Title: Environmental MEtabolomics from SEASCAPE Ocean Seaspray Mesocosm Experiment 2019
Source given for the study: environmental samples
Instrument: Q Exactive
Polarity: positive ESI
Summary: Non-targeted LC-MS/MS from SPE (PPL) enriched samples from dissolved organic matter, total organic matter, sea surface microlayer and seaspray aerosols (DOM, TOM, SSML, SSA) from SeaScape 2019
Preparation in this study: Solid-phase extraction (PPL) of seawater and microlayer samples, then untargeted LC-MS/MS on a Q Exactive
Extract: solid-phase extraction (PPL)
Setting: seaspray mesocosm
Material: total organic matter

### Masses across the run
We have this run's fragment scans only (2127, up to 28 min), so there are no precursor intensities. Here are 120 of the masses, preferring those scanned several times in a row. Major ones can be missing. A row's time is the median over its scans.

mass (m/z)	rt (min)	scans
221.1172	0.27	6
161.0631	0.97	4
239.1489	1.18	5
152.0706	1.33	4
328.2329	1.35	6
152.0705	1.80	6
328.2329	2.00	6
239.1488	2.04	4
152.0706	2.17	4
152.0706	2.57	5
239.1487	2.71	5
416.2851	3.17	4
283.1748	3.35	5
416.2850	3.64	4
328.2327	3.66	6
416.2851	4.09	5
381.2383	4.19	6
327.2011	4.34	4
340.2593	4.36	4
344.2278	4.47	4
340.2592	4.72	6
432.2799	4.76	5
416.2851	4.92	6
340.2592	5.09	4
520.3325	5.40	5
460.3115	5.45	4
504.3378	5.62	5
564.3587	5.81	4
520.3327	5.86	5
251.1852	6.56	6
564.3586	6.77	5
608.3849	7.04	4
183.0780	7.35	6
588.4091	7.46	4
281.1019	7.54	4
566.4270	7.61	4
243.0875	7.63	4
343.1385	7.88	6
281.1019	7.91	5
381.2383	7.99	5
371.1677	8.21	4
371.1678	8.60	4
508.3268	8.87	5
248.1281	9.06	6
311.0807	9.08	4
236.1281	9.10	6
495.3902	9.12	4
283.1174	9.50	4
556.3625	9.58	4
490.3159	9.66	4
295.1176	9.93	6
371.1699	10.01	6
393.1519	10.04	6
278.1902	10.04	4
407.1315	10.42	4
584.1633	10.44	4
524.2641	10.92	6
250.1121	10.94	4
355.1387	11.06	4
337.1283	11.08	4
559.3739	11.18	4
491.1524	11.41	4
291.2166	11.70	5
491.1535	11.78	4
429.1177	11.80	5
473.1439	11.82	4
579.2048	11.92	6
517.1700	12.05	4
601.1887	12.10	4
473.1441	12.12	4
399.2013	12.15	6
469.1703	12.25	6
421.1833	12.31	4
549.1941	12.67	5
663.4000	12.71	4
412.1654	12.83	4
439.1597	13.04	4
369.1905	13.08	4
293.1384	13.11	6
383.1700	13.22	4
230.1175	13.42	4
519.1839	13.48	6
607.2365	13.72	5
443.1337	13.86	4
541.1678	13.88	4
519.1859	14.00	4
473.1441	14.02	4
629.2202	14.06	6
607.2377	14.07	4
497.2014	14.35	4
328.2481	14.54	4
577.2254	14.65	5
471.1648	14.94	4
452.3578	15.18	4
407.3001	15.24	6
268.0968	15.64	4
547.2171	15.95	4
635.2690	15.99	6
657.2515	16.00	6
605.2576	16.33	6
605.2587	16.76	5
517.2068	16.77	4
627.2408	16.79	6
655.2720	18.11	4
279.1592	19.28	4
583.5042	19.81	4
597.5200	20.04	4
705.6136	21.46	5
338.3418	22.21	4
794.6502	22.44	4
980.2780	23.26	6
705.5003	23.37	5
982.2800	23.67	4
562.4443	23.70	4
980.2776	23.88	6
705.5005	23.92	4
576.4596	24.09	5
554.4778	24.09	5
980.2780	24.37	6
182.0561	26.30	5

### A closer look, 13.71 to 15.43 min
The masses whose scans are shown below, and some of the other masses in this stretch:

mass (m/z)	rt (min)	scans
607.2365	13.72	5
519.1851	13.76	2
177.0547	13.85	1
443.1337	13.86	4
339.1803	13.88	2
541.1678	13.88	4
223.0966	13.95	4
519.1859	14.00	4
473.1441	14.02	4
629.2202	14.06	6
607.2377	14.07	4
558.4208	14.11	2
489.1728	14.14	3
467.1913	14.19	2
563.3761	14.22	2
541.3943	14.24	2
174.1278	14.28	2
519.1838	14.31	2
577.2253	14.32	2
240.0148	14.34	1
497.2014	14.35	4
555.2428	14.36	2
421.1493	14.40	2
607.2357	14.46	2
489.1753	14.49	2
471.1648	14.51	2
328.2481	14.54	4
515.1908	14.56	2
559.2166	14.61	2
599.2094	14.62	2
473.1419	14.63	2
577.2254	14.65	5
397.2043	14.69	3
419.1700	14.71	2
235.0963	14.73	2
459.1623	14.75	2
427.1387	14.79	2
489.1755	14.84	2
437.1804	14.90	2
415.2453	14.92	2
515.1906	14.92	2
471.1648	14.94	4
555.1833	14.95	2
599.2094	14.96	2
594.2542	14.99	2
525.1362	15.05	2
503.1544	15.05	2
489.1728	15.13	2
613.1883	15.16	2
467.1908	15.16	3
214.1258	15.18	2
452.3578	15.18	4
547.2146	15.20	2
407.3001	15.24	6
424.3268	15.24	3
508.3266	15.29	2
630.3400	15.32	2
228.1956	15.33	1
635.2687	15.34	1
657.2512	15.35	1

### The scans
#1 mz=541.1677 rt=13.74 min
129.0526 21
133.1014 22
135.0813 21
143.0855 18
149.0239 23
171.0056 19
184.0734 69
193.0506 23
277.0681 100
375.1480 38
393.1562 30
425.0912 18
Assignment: Fragments with one fitting formula: 143.0855 C11H11+, 133.1014 C10H13+. No formula scored well. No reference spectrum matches.

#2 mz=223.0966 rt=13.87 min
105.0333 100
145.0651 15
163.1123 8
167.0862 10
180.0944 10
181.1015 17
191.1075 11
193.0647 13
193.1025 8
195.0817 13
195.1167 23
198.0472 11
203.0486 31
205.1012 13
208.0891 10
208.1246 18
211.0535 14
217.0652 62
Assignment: The ion is C12H15O4+. A better scan would help confirm this.

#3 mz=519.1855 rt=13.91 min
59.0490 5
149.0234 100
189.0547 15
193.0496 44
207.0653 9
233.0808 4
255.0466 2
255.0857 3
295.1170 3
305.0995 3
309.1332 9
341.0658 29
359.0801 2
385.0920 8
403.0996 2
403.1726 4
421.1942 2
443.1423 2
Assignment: Ion formula probably C26H31O11+.
Peak assignments:
59.0490 C3H7O+
149.0234 C8H5O3+
189.0547 C11H9O3+
193.0496 C10H9O4+
207.0653 C11H11O4+
309.1332 C16H21O6+
341.0658 C18H13O7+
385.0920 C20H17O8+

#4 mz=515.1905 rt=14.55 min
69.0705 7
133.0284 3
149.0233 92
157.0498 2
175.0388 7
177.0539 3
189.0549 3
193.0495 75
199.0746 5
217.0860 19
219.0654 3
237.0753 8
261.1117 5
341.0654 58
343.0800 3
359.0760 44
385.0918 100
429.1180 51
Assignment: Ion formula probably C27H31O10+.
Peak assignments:
69.0705 C5H9+
149.0233 C8H5O3+
175.0388 C10H7O3+
193.0495 C10H9O4+
199.0746 C13H11O2+
217.0860 C13H13O3+
237.0753 C12H13O5+
261.1117 C15H17O4+
341.0654 C18H13O7+
359.0760 C18H15O8+
385.0918 C20H17O8+
429.1180 C22H21O9+ loss of C5H10O

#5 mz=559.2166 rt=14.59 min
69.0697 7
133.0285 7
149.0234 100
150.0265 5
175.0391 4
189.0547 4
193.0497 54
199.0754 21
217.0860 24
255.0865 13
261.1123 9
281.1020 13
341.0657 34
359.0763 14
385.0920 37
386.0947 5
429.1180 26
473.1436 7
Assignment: Ranked ion formulas (unconfirmed): C29H35O11+ 0.74. Under C29H35O11+: fragments: 473.1436 C24H25O10+, 429.1180 C22H21O9+, 385.0920 C20H17O8+, 359.0763 C18H15O8+, 341.0657 C18H13O7+, 281.1020 C14H17O6+, 261.1123 C15H17O4+, 255.0865 C12H15O6+, 217.0860 C13H13O3+, 199.0754 C13H11O2+, 193.0497 C10H9O4+, 189.0547 C11H9O3+, 175.0391 C10H7O3+, 149.0234 C8H5O3+, 133.0285 C8H5O2+, 69.0697 C5H9+. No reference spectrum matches.

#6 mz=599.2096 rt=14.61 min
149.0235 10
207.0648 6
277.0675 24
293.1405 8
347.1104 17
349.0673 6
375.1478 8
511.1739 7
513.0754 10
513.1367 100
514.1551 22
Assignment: Ion formula probably C29H36NaO12+. A better scan would help confirm this.
Peak assignments:
149.0235 C8H5O3+
207.0648 C11H11O4+
277.0675 C12H14NaO6+
347.1104 C16H20NaO7+
349.0673 C18H14NaO6+
513.1367 C24H26NaO11+ loss of C5H10O

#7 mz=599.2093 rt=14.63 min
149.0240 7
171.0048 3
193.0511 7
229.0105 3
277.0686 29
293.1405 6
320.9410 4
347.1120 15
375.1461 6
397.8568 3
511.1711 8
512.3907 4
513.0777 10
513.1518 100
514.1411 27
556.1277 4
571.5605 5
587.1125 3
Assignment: Ion formula probably C29H36NaO12+. A better scan would help confirm this.
Peak assignments:
149.0240 C8H5O3+
277.0686 C12H14NaO6+
347.1120 C18H19O7+

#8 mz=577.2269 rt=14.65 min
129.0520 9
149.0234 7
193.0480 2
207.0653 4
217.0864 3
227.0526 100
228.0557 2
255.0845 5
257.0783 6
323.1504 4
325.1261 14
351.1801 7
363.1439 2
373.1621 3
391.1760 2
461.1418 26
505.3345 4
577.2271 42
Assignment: Ion C27H38NaO12+, likely [M+Na]+ of C27H38O12; structure open. A better scan would help confirm this.
Peak assignments:
129.0520 C4H10NaO3+
149.0234 C8H5O3+
227.0526 C8H12NaO6+
255.0845 C10H16NaO6+
257.0783 C13H14NaO4+
325.1261 C14H22NaO7+
351.1801 C19H27O6+
461.1418 C21H26NaO10+
577.2271 C27H38NaO12+ (precursor)

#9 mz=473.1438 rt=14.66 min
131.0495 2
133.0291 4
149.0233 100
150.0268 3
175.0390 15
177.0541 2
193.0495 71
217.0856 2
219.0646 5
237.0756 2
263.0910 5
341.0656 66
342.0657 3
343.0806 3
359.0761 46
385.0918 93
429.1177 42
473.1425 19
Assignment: [M+H]+ of C24H24O10; a weak lead is O=C1OCCOCCOC(=O)c2cccc(c2)C(=O)OCCOCCOC(=O)c2cccc1c2 or something close to it. Class: Carboxylic acids and derivatives.
Peak assignments:
149.0233 C8H5O3+
175.0390 C10H7O3+
193.0495 C10H9O4+
219.0646 C12H11O4+
263.0910 C14H15O5+
341.0656 C18H13O7+
359.0761 C18H15O8+
385.0918 C20H17O8+ loss of C4H8O2
429.1177 C22H21O9+ loss of C2H4O
473.1425 C24H25O10+ (precursor)

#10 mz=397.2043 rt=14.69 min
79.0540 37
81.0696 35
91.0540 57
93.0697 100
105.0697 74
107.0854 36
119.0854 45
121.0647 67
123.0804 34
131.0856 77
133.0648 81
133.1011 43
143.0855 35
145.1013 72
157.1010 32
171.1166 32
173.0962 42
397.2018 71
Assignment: Ranked ion formulas (unconfirmed): C21H33O5S+ 0.88. Under C21H33O5S+: assigned ions: 173.0962 C12H13O+, 171.1166 C13H15+, 157.1010 C12H13+, 145.1013 C11H13+, 143.0855 C11H11+, 133.1011 C10H13+, 133.0648 C9H9O+, 131.0856 C10H11+, 123.0804 C8H11O+, 121.0647 C8H9O+, 119.0854 C9H11+, 107.0854 C8H11+, 105.0697 C8H9+, 93.0697 C7H9+, 91.0540 C7H7+, 81.0696 C6H9+, 79.0540 C6H7+. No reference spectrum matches.

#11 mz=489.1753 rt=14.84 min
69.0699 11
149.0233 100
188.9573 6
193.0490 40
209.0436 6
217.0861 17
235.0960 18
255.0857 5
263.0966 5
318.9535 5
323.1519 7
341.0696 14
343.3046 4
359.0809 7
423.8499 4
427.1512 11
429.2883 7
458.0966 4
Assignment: Ion C25H29O10+, likely [M+H]+ of C25H28O10; structure open.
Peak assignments:
69.0699 C5H9+
149.0233 C8H5O3+
193.0490 C10H9O4+
209.0436 C10H9O5+
217.0861 C13H13O3+
235.0960 C13H15O4+
255.0857 C12H15O6+

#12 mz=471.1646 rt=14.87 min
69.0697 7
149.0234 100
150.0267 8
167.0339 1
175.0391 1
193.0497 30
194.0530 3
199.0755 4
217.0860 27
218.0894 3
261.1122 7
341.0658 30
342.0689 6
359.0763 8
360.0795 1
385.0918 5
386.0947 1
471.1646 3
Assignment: Ion formula probably C25H27O9+. May be an in-source fragment.
Peak assignments:
69.0697 C5H9+
149.0234 C8H5O3+
193.0497 C10H9O4+
199.0755 C13H11O2+
217.0860 C13H13O3+
261.1122 C15H17O4+
341.0658 C18H13O7+
359.0763 C18H15O8+
385.0918 C20H17O8+ loss of C5H10O
471.1646 C25H27O9+ (precursor)

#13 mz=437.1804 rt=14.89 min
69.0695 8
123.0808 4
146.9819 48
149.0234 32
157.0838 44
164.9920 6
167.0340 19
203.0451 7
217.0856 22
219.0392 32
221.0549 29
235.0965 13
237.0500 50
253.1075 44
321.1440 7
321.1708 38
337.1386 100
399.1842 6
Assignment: Ion formula probably C22H29O9+. A better scan would help confirm this. Some main peaks are unassigned, so the spectrum may be mixed.

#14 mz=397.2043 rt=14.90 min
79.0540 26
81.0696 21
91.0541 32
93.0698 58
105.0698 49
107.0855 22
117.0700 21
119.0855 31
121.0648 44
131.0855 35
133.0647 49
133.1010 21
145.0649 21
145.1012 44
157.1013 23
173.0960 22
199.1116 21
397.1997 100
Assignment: Ranked ion formulas (unconfirmed): C21H33O5S+ 0.88. If right, neutral C21H32O5S, [M+H]+. Under C21H33O5S+: fragments: 199.1116 C14H15O+, 173.0960 C12H13O+, 157.1013 C12H13+, 145.1012 C11H13+, 145.0649 C10H9O+, 133.1010 C10H13+, 133.0647 C9H9O+, 131.0855 C10H11+, 121.0648 C8H9O+, 119.0855 C9H11+, 117.0700 C9H9+, 107.0855 C8H11+, 105.0698 C8H9+, 93.0698 C7H9+, 91.0541 C7H7+, 81.0696 C6H9+, 79.0540 C6H7+. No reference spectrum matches.

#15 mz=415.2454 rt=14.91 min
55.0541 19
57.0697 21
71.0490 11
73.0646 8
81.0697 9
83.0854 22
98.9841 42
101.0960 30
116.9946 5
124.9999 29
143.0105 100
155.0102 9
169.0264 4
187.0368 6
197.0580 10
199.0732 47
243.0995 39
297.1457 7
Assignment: Ion C18H40O8P+, likely [M+H]+ of C18H39O8P; structure open. Class: Organic phosphoric acids and derivatives.
Peak assignments:
55.0541 C4H7+
57.0697 C4H9+
71.0490 C4H7O+
73.0646 C4H9O+
81.0697 C6H9+
83.0854 C6H11+
98.9841 H4O4P+
101.0960 C6H13O+
124.9999 C2H6O4P+
143.0105 C2H8O5P+
155.0102 C3H8O5P+
169.0264 C4H10O5P+
187.0368 C4H12O6P+
197.0580 C6H14O5P+
199.0732 C6H16O5P+
243.0995 C8H20O6P+
297.1457 C12H26O6P+

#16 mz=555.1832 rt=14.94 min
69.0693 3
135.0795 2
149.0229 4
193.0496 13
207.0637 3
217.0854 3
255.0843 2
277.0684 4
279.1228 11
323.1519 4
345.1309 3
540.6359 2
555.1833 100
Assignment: Ion C27H32NaO11+, likely [M+Na]+ of C27H32O11; structure open.
Peak assignments:
69.0693 C5H9+
135.0795 C9H11O+
149.0229 C8H5O3+
193.0496 C10H9O4+
207.0637 C9H12NaO4+
217.0854 C13H13O3+
255.0843 C10H16NaO6+
277.0684 C12H14NaO6+
279.1228 C15H19O5+
345.1309 C17H22NaO6+
555.1833 C27H32NaO11+ (precursor)
Possible structures for C27H32O11 [M+Na]+ (probability):
CC(C)(COC(=O)c1ccc(C(=O)OCCO)cc1)COC(=O)c1ccc(C(=O)OCCOCCO)cc1 (in silico) 0.17
not listed 0.83

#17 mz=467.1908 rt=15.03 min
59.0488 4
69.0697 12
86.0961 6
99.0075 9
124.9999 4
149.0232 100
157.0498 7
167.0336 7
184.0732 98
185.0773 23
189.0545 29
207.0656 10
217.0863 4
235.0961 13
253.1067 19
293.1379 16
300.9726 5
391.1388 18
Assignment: Fragments with one fitting formula: 157.0498 C7H9O4+, 99.0075 C4H3O3+, 86.0961 C5H12N+, 69.0697 C5H9+. No formula scored well. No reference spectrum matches.

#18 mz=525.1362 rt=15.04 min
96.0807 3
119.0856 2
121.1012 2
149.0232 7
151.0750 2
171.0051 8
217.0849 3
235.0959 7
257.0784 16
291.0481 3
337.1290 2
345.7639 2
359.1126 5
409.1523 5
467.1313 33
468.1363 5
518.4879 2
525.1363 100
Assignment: Ion C25H26NaO11+, likely [M+Na]+ of C25H26O11; structure open.
Peak assignments:
119.0856 C9H11+
121.1012 C9H13+
149.0232 C8H5O3+
151.0750 C9H11O2+
217.0849 C13H13O3+
235.0959 C13H15O4+
257.0784 C13H14NaO4+
291.0481 C12H12NaO7+
337.1290 C17H21O7+
359.1126 C19H19O7+
467.1313 C23H24NaO9+ loss of C2H2O2
525.1363 C25H26NaO11+ (precursor)

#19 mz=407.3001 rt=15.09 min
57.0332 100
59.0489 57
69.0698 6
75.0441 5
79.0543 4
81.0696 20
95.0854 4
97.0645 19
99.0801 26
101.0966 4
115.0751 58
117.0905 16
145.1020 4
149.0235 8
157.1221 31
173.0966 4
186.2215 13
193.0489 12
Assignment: Tentatively C=CCOCC(C)OCC(C)OCC(C)OCC(C)OCC(C)OCC(C)O (C21H42O7, [M+H]+). Class: Organooxygen compounds.
Peak assignments:
57.0332 C3H5O+
59.0489 C3H7O+
69.0698 C5H9+
75.0441 C3H7O2+
81.0696 C6H9+
97.0645 C6H9O+
99.0801 C6H11O+
115.0751 C6H11O2+
117.0905 C6H13O2+
145.1020 C11H13+
157.1221 C9H17O2+
Possible structures for C21H42O7 [M+H]+ (probability):
C=CCOCC(C)OCC(C)OCC(C)OCC(C)OCC(C)OCC(C)O 0.54
not listed 0.46

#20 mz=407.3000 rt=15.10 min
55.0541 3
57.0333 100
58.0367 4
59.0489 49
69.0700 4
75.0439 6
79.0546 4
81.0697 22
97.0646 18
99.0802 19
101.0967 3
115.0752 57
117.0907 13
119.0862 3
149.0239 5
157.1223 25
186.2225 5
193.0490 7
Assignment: Tentatively C=CCOCC(C)OCC(C)OCC(C)OCC(C)OCC(C)OCC(C)O (C21H42O7, [M+H]+). Class: Organooxygen compounds.
Peak assignments:
57.0333 C3H5O+
59.0489 C3H7O+
69.0700 C5H9+
75.0439 C3H7O2+
81.0697 C6H9+
97.0646 C6H9O+
99.0802 C6H11O+
115.0752 C6H11O2+
117.0907 C6H13O2+
157.1223 C9H17O2+
Possible structures for C21H42O7 [M+H]+ (probability):
C=CCOCC(C)OCC(C)OCC(C)OCC(C)OCC(C)OCC(C)O 0.55
not listed 0.45

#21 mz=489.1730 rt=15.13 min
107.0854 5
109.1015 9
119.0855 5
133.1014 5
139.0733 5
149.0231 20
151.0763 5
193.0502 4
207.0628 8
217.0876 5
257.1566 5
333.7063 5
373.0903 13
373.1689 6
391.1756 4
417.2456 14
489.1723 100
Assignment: Ion formula probably C23H30NaO10+. A better scan would help confirm this.
Peak assignments:
107.0854 C8H11+
109.1015 C8H13+
119.0855 C9H11+
133.1014 C10H13+
139.0733 C6H12NaO2+
149.0231 C8H5O3+
151.0763 C9H11O2+
193.0502 C10H9O4+
207.0628 C9H12NaO4+
373.0903 C17H18NaO8+
391.1756 C21H27O7+ loss of C2H3NaO3
489.1723 C23H30NaO10+ (precursor)
Possible structures for C23H30O10 [M+Na]+ (probability):
CC(=O)OCC12CC(OC(C)=O)C(C)=CC1OC1C(OC(C)=O)C(OC(C)=O)C2(C)C12CO2 0.14
not listed 0.86

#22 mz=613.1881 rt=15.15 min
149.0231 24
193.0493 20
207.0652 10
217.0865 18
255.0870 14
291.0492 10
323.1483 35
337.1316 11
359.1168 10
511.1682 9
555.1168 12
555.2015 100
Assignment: The ion is C29H34NaO13+. A better scan would help confirm this.

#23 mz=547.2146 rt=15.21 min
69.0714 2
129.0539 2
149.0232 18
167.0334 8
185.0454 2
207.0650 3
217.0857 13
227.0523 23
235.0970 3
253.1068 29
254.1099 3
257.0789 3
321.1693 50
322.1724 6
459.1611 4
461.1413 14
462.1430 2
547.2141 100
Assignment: Ion C26H36NaO11+, likely [M+Na]+ of C26H36O11; structure open.
Peak assignments:
129.0539 C6H9O3+
149.0232 C8H5O3+
167.0334 C8H7O4+
207.0650 C11H11O4+
217.0857 C13H13O3+
227.0523 C8H12NaO6+
235.0970 C13H15O4+
253.1068 C13H17O5+
257.0789 C13H14NaO4+
321.1693 C18H25O5+
459.1611 C22H28NaO9+ loss of C4H8O2
461.1413 C21H26NaO10+ loss of C5H10O
547.2141 C26H36NaO11+ (precursor)

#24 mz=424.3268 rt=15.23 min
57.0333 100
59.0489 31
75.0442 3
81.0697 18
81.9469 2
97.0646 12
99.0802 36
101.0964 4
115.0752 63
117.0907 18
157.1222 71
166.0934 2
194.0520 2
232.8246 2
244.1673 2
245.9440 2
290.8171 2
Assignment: Comes out with scan 19, and together they fit one molecule, C21H42O7, as [M+H]+ there and [M+NH4]+ here. Tentatively C=CCOCC(C)OCC(C)OCC(C)OCC(C)OCC(C)OCC(C)O (C21H42O7, [M+NH4]+). Class: Organooxygen compounds.
Peak assignments:
57.0333 C3H5O+
59.0489 C3H7O+
81.0697 C6H9+
97.0646 C6H9O+
99.0802 C6H11O+
101.0964 C6H13O+
115.0752 C6H11O2+
117.0907 C6H13O2+
157.1222 C9H17O2+
Possible structures for C21H42O7 [M+NH4]+ (probability):
C=CCOCC(C)OCC(C)OCC(C)OCC(C)OCC(C)OCC(C)O 0.62
C=CCOC(C)COC(C)COC(C)COC(C)COC(C)COC(C)CO (in silico) 0.03
not listed 0.35

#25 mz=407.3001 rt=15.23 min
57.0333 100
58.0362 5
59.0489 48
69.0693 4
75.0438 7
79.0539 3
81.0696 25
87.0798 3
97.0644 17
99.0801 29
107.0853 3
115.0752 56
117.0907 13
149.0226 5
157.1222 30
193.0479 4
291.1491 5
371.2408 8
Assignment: Tentatively C=CCOCC(C)OCC(C)OCC(C)OCC(C)OCC(C)OCC(C)O (C21H42O7, [M+H]+). Class: Organooxygen compounds.
Peak assignments:
57.0333 C3H5O+
59.0489 C3H7O+
69.0693 C5H9+
75.0438 C3H7O2+
81.0696 C6H9+
97.0644 C6H9O+
99.0801 C6H11O+
115.0752 C6H11O2+
117.0907 C6H13O2+
157.1222 C9H17O2+
Possible structures for C21H42O7 [M+H]+ (probability):
C=CCOCC(C)OCC(C)OCC(C)OCC(C)OCC(C)OCC(C)O 0.55
not listed 0.45

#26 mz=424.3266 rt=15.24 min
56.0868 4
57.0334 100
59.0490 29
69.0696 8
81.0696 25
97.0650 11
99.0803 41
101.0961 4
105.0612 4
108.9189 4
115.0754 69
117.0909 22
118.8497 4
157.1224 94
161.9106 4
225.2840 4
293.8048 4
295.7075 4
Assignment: Comes out with scan 19, and together they fit one molecule, C21H42O7, as [M+H]+ there and [M+NH4]+ here. Tentatively C=CCOCC(C)OCC(C)OCC(C)OCC(C)OCC(C)OCC(C)O (C21H42O7, [M+NH4]+). Class: Organooxygen compounds.
Peak assignments:
57.0334 C3H5O+
59.0490 C3H7O+
69.0696 C5H9+
81.0696 C6H9+
97.0650 C6H9O+
99.0803 C6H11O+
101.0961 C6H13O+
115.0754 C6H11O2+
117.0909 C6H13O2+
157.1224 C9H17O2+
Possible structures for C21H42O7 [M+NH4]+ (probability):
C=CCOCC(C)OCC(C)OCC(C)OCC(C)OCC(C)OCC(C)O 0.62
C=CCOC(C)COC(C)COC(C)COC(C)COC(C)COC(C)CO (in silico) 0.03
not listed 0.35

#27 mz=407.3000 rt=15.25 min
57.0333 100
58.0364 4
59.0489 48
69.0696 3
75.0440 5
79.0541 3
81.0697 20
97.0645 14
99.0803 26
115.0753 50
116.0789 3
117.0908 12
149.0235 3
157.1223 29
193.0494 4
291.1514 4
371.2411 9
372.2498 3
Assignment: Tentatively C=CCOCC(C)OCC(C)OCC(C)OCC(C)OCC(C)OCC(C)O (C21H42O7, [M+H]+).
Peak assignments:
57.0333 C3H5O+
59.0489 C3H7O+
75.0440 C3H7O2+
81.0697 C6H9+
97.0645 C6H9O+
99.0803 C6H11O+
115.0753 C6H11O2+
117.0908 C6H13O2+
157.1223 C9H17O2+
Possible structures for C21H42O7 [M+H]+ (probability):
C=CCOCC(C)OCC(C)OCC(C)OCC(C)OCC(C)OCC(C)O 0.55
not listed 0.45

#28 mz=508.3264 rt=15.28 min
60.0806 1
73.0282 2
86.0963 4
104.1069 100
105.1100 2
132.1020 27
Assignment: [M+H]+ of C28H45NO7; probably CCC=CCC=CCC=CCC=CCC=CCC(=O)OCC(O)COC(OCC[N+](C)(C)C)C(=O)[O-] or a near isomer.
Peak assignments:
104.1069 C5H14NO+
132.1020 C6H14NO2+

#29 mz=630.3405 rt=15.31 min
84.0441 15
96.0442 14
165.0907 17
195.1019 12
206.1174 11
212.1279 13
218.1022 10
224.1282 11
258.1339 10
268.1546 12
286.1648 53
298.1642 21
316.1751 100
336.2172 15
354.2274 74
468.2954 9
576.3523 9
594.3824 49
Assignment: Fragments with one fitting formula: 96.0442 C5H6NO+, 84.0441 C4H6NO+. Ranked ion formulas (unconfirmed): C31H53NO10P+ 0.19. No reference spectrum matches.

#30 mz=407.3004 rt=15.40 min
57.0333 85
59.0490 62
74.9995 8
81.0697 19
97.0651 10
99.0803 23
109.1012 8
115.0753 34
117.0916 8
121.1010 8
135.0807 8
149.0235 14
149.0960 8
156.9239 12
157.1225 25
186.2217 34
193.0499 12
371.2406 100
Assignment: Ion C21H43O7+, likely [M+H]+ of C21H42O7; structure open. Class: Organooxygen compounds.
Peak assignments:
57.0333 C3H5O+
59.0490 C3H7O+
81.0697 C6H9+
97.0651 C6H9O+
99.0803 C6H11O+
109.1012 C8H13+
115.0753 C6H11O2+
117.0916 C6H13O2+
121.1010 C9H13+
135.0807 C9H11O+
149.0960 C10H13O+
157.1225 C9H17O2+
Possible structures (probability):
C=CCOCC(C)OCC(C)OCC(C)OCC(C)OCC(C)OCC(C)O as [M+H]+ 0.44
PPG (7), CC(O)COC(C)COC(C)COC(C)COC(C)COC(C)COC(C)CO as [M+H-H2O]+ 0.03
not listed 0.53

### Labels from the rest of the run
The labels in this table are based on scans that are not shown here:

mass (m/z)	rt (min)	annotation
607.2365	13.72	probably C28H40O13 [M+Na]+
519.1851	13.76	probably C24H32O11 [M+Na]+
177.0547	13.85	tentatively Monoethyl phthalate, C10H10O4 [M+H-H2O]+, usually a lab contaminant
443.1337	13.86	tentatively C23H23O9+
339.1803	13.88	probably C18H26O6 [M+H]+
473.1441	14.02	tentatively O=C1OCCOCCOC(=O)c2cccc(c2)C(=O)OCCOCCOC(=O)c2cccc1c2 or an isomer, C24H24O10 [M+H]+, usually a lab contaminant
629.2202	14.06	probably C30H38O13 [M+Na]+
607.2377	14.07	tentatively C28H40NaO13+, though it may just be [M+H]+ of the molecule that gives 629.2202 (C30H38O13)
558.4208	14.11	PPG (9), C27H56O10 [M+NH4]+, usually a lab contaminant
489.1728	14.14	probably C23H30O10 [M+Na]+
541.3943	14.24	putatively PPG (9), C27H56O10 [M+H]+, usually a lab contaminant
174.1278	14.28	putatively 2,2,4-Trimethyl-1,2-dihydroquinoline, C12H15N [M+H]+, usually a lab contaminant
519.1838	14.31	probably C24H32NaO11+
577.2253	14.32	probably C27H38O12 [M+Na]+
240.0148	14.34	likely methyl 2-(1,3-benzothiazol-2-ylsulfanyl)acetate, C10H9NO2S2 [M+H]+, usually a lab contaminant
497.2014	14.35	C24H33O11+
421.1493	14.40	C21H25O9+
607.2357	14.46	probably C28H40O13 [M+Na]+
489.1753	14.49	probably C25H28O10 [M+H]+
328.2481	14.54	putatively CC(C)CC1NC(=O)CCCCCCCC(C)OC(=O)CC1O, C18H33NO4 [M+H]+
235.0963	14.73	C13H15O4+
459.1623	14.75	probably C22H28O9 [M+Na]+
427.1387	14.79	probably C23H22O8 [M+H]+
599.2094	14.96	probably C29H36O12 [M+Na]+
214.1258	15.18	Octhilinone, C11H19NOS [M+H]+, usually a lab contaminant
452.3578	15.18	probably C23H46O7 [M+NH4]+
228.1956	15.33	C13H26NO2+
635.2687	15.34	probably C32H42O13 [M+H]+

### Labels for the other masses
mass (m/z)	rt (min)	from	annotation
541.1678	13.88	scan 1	unlabelled
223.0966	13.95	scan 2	probably C12H15O4+
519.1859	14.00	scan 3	tentatively C26H31O11+
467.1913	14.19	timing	probably [M+H]+ of the molecule that gives 489.1728 (C23H30O10)
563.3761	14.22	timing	probably [M+Na]+ of the molecule that gives 541.3943 (putatively PPG (9)), usually a lab contaminant
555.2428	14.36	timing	probably [M+H]+ of the molecule that gives 577.2253 (C27H38O12)
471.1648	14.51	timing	probably [M+H-H2O]+ of the molecule that gives 489.1753 (C25H28O10)
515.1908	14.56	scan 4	tentatively C27H31O10+
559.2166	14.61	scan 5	unlabelled
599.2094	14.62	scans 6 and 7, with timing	tentatively C29H36NaO12+, though it may just be [M+2Na-H]+ of the molecule that gives 577.2254 (C27H38O12)
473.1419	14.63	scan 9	tentatively O=C1OCCOCCOC(=O)c2cccc(c2)C(=O)OCCOCCOC(=O)c2cccc1c2 or an isomer, C24H24O10 [M+H]+, usually a lab contaminant
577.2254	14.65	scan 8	probably C27H38O12 [M+Na]+
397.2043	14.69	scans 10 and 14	unlabelled
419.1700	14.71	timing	probably [M+H-H2O]+ of the molecule that gives 459.1623 (C22H28O9)
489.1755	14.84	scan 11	probably C25H28O10 [M+H]+
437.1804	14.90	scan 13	tentatively C22H29O9+ (the spectrum may be mixed)
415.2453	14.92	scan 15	probably C18H39O8P [M+H]+
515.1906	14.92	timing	probably [M+H-H2O]+ of the molecule that gives 555.1833 (C27H32O11)
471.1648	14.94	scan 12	tentatively C25H27O9+
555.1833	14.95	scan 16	probably C27H32O11 [M+Na]+
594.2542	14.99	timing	probably [M+NH4]+ of the molecule that gives 599.2094 (C29H36O12)
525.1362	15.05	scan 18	probably C25H26O11 [M+Na]+
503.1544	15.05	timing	probably [M+H]+ of the molecule that gives 525.1362 (C25H26O11)
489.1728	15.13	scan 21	tentatively C23H30NaO10+
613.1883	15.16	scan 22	probably C29H34NaO13+
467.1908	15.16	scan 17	unlabelled
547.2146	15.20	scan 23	probably C26H36O11 [M+Na]+
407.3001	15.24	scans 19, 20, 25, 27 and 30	tentatively C=CCOCC(C)OCC(C)OCC(C)OCC(C)OCC(C)OCC(C)O, C21H42O7 [M+H]+, usually a lab contaminant
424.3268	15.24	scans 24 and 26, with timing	probably [M+NH4]+ of the molecule that gives 407.3001 (tentatively C=CCOCC(C)OCC(C)OCC(C)OCC(C)OCC(C)OCC(C)O), usually a lab contaminant
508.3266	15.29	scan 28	likely CCC=CCC=CCC=CCC=CCC=CCC(=O)OCC(O)COC(OCC[N+](C)(C)C)C(=O)[O-] or an isomer, C28H45NO7 [M+H]+
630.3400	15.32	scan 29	unlabelled
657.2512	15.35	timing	probably [M+Na]+ of the molecule that gives 635.2687 (C32H42O13)

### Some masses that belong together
- At 14.14 min, 2 masses probably come from one molecule, C23H30O10: 489.1728 [M+Na]+ and 467.1913 [M+H]+.
- At 14.24 min, 2 masses probably come from one molecule, putatively PPG (9) (C27H56O10), usually a lab contaminant: 541.3943 [M+H]+ and 563.3761 [M+Na]+.
- At 14.32 min, 2 masses probably come from one molecule, C27H38O12: 577.2253 [M+Na]+ and 555.2428 [M+H]+.
- At 14.49 min, 2 masses probably come from one molecule, C25H28O10: 489.1753 [M+H]+ and 471.1648 [M+H-H2O]+.
- At 14.75 min, 2 masses probably come from one molecule, C22H28O9: 459.1623 [M+Na]+ and 419.1700 [M+H-H2O]+.
- At 14.95 min, 2 masses probably come from one molecule, C27H32O11: 555.1833 [M+Na]+ and 515.1906 [M+H-H2O]+.
- At 14.96 min, 2 masses probably come from one molecule, C29H36O12: 599.2094 [M+Na]+ and 594.2542 [M+NH4]+.
- At 15.05 min, 2 masses probably come from one molecule, C25H26O11: 525.1362 [M+Na]+ and 503.1544 [M+H]+.
- At 15.24 min, 2 masses probably come from one molecule, tentatively C=CCOCC(C)OCC(C)OCC(C)OCC(C)OCC(C)OCC(C)O (C21H42O7), usually a lab contaminant: 407.3001 [M+H]+ and 424.3268 [M+NH4]+.
- At 15.34 min, 2 masses probably come from one molecule, C32H42O13: 635.2687 [M+H]+ and 657.2512 [M+Na]+.